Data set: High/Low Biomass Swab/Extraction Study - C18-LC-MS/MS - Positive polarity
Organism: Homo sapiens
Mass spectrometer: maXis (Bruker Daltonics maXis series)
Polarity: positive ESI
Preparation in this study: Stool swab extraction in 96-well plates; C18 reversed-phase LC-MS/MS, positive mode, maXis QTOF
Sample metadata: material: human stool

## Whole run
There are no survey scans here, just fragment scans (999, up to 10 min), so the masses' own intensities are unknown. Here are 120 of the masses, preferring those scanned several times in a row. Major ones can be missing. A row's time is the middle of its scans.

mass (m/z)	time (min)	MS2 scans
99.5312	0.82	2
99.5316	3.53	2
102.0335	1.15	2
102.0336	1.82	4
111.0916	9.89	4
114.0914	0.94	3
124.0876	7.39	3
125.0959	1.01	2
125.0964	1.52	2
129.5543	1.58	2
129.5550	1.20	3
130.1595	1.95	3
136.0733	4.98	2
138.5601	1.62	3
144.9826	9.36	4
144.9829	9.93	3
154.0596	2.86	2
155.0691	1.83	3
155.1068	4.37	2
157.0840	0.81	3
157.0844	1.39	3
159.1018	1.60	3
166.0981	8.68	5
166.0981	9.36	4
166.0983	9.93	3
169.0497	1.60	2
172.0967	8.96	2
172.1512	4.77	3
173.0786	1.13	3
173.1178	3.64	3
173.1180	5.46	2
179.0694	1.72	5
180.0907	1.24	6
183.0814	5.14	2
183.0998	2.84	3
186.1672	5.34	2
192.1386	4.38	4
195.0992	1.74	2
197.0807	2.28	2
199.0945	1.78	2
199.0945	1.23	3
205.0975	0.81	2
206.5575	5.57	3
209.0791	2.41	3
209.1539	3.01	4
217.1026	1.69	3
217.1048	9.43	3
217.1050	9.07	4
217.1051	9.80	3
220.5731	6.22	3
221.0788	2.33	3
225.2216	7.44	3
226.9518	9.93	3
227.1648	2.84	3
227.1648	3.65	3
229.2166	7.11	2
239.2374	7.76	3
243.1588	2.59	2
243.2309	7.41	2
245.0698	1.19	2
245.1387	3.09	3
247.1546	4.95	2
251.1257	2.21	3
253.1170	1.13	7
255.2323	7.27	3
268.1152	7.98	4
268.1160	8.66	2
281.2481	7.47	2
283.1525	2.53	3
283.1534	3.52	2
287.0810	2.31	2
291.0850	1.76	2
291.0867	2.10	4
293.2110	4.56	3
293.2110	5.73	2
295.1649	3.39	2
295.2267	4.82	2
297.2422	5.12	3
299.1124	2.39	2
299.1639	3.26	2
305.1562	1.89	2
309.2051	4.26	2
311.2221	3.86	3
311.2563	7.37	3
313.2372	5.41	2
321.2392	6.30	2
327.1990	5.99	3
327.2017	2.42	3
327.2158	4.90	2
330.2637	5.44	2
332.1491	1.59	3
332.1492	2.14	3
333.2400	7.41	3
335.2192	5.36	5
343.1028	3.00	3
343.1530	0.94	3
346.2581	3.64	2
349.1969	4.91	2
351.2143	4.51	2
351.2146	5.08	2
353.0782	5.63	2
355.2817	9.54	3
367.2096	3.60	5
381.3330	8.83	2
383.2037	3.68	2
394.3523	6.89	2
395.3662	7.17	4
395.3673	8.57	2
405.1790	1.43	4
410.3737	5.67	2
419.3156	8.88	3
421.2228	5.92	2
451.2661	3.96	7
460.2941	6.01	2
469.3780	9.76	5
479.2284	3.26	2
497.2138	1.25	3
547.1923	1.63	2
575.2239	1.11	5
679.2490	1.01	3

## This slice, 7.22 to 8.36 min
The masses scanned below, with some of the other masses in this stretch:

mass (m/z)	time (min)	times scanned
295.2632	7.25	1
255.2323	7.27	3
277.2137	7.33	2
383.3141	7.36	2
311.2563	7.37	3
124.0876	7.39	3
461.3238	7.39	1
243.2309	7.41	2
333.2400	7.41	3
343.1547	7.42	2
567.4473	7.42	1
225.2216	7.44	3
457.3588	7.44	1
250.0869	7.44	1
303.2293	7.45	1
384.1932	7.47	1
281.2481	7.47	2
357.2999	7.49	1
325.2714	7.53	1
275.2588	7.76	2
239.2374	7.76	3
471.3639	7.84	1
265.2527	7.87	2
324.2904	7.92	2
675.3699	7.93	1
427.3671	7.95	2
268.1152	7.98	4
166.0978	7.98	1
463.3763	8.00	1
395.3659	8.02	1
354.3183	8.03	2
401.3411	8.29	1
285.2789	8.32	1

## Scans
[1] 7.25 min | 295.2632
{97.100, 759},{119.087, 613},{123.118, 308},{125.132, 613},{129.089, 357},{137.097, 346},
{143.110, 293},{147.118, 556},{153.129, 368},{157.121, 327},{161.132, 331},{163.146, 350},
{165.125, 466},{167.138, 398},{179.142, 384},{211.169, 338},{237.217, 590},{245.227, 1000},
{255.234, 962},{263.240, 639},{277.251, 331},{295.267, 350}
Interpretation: Ion formula probably C19H35O2+. Estimated probability 0.86.
Peak assignments: 97.100: C7H13+; 119.087: C9H11+; 123.118: C9H15+; 125.132: C9H17+; 137.097: C9H13O+; 147.118: C11H15+; 153.129: C10H17O+; 161.132: C12H17+; 179.142: C12H19O+; 211.169: C13H23O2+ (loss of C6H12); 245.227: C18H29+; 255.234: C16H31O2+ (loss of C3H4); 263.240: C18H31O+ (loss of CH4O); 277.251: C19H33O+ (loss of H2O); 295.267: precursor

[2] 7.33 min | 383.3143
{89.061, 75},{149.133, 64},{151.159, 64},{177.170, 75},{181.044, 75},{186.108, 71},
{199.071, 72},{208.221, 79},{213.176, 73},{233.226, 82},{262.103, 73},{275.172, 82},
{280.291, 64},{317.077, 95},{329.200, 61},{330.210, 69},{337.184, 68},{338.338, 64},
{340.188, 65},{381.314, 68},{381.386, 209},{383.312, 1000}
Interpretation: Low-mass fragments fit 149.133 C11H17+, 89.061 C4H9O2+. No confident formula. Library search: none.

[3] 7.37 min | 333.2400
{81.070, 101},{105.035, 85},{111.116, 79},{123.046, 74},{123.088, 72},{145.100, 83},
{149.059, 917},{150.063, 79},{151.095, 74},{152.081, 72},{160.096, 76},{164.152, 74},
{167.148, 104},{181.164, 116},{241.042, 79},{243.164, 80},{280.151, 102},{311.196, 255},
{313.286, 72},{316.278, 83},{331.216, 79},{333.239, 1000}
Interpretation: Ion formula probably C19H34NaO3+. Another ion of the same compound would help confirm this.

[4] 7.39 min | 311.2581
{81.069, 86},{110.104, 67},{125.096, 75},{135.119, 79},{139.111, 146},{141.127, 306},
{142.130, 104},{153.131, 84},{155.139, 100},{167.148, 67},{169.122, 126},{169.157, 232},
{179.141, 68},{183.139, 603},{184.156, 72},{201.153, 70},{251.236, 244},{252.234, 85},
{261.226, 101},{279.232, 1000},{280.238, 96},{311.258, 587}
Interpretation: Ion formula probably C19H35O3+. Estimated probability 0.81.
Chance of each structure for C19H34O3 [M+H]+: 10% 3-oxo-2-pentylcyclopentane-1-octanoic acid methyl ester, CCCCCC1C(=O)CCC1CCCCCCCC(=O)OC; 7% methyl 7-(2-hexyl-5-oxocyclopentyl)heptanoate, CCCCCCC1CCC(=O)C1CCCCCCC(=O)OC; 83% something else
Peak assignments: 81.069: C6H9+; 125.096: C8H13O+; 139.111: C9H15O+; 141.127: C9H17O+; 169.122: C10H17O2+; 179.141: C12H19O+; 183.139: C11H19O2+; 251.236: C17H31O+ (loss of C2H4O2); 279.232: C18H31O2+ (loss of CH4O); 311.258: precursor

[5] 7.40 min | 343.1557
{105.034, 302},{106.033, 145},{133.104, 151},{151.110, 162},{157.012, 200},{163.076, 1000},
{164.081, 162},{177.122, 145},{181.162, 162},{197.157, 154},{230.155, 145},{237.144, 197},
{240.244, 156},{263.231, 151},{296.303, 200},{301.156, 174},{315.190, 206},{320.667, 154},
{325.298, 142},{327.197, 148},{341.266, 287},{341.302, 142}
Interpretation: Ion formula probably C20H23O5+. Some main peaks are unassigned, so the spectrum may be mixed.

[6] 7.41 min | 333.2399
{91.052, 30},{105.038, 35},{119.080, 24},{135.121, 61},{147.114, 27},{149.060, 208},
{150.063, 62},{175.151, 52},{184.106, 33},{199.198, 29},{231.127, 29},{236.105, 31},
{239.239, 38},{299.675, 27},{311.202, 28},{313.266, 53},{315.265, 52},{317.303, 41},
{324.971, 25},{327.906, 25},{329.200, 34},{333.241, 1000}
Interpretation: Ion formula probably C19H34NaO3+. Another ion of the same compound would help confirm this.

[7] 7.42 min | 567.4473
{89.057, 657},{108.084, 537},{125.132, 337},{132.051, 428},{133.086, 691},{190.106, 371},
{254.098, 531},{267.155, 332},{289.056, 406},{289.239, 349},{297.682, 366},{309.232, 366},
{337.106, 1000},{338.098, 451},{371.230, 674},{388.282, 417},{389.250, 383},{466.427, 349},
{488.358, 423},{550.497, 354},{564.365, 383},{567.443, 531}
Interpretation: Composition C30H63O9+; not identified further. A better scan would help confirm this. Some main peaks are unassigned, so the spectrum may be mixed.

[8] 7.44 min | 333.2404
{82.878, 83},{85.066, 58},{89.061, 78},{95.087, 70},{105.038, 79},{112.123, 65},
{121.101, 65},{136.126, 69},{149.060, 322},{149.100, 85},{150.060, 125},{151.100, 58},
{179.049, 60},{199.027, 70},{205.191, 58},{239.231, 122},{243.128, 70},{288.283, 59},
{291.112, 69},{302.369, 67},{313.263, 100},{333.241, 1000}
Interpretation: Ion formula probably C19H34NaO3+. Another ion of the same compound would help confirm this.

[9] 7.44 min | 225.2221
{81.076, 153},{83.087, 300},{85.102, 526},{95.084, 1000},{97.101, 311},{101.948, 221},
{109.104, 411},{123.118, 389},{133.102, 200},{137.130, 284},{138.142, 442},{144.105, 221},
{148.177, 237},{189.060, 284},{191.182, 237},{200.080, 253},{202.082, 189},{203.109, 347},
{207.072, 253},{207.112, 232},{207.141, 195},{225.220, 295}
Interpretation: Ion formula probably C15H29O+. A better scan would help confirm this.

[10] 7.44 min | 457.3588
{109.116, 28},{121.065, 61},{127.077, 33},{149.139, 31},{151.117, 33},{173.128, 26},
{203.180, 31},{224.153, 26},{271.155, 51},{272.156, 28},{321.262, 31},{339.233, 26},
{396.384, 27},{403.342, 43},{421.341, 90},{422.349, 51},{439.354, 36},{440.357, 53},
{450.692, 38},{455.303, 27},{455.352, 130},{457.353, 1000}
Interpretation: Low-mass fragments fit 149.139 C5H17N4O+, 127.077 C7H11O2+. No confident formula. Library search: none.

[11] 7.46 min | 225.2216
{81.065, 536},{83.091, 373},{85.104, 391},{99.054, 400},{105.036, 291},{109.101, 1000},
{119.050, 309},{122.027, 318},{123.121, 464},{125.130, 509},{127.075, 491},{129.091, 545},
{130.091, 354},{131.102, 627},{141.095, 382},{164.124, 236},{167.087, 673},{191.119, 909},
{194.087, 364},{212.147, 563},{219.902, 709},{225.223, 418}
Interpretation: Ion formula probably C15H29O+. A better scan would help confirm this. Some main peaks are unassigned, so the spectrum may be mixed.

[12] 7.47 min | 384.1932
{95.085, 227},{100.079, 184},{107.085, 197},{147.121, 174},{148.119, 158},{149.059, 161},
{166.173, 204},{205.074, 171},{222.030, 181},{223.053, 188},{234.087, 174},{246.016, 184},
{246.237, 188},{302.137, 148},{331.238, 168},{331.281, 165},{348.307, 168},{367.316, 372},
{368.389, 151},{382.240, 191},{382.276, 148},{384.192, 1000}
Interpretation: Ion formula probably C24H27NNaO2+. Another ion of the same compound would help confirm this.

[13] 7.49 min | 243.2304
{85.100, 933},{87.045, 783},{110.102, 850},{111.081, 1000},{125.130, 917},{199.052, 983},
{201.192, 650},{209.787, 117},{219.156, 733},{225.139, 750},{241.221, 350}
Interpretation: Ion formula probably C15H31O2+. A better scan would help confirm this.

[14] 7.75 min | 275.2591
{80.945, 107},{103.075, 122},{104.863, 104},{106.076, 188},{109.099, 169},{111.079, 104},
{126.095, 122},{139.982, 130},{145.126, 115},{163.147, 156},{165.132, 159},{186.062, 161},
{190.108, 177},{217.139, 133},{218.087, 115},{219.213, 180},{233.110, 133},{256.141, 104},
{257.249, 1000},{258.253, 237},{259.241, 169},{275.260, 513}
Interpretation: Ion formula probably C16H35O3+. Some main peaks are unassigned, so the spectrum may be mixed.

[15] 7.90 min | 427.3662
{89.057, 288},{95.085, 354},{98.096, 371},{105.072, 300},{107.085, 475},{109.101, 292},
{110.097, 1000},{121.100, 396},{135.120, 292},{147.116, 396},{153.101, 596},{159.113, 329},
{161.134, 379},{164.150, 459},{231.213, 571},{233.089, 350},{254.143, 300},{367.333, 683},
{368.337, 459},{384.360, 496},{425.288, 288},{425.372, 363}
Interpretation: Losses from the precursor: HNCO to 384.360. Low-mass fragments fit 161.134 C12H17+, 110.097 C7H12N+, 98.096 C6H12N+. Formula candidates: C23H47N4O3+, score 0.13. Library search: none.

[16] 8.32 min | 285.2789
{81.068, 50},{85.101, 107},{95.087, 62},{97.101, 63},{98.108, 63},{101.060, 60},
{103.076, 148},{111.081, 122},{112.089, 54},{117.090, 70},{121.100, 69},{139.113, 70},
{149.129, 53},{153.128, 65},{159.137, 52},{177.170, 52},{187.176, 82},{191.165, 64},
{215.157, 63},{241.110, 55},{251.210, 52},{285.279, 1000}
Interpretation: Composition C18H37O2+; not identified further. Estimated probability 0.93. Likely class: Fatty Acyls.
Peak assignments: 81.068: C6H9+; 85.101: C6H13+; 95.087: C7H11+; 97.101: C7H13+; 101.060: C5H9O2+; 103.076: C5H11O2+; 111.081: C7H11O+; 117.090: C6H13O2+; 139.113: C9H15O+; 153.128: C10H17O+; 159.137: C9H19O2+; 285.279: precursor

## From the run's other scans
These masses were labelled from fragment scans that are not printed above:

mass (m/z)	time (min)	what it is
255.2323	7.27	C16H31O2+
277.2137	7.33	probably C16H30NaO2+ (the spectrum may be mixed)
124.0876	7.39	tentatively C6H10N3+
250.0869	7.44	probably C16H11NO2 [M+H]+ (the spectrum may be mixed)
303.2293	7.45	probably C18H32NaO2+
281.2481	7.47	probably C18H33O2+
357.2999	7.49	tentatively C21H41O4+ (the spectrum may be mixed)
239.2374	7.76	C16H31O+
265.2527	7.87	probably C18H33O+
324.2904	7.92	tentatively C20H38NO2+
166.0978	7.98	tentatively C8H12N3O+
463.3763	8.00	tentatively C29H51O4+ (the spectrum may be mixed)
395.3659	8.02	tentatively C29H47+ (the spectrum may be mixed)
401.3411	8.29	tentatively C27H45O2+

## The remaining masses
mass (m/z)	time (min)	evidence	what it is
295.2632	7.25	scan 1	tentatively C19H35O2+
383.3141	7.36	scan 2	unknown
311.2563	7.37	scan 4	tentatively C19H35O3+
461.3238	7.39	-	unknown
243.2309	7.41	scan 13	tentatively C15H31O2+
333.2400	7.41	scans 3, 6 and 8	tentatively C19H34NaO3+
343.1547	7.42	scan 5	tentatively C20H23O5+ (the spectrum may be mixed)
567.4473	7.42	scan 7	probably C30H63O9+ (the spectrum may be mixed)
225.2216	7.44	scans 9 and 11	tentatively C15H29O+
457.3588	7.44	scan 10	unknown
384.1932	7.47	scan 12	tentatively C24H27NNaO2+
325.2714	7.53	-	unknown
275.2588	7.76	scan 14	tentatively C16H35O3+ (the spectrum may be mixed)
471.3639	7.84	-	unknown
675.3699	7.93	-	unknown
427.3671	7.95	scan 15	unknown
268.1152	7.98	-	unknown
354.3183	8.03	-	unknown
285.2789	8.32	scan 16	C18H37O2+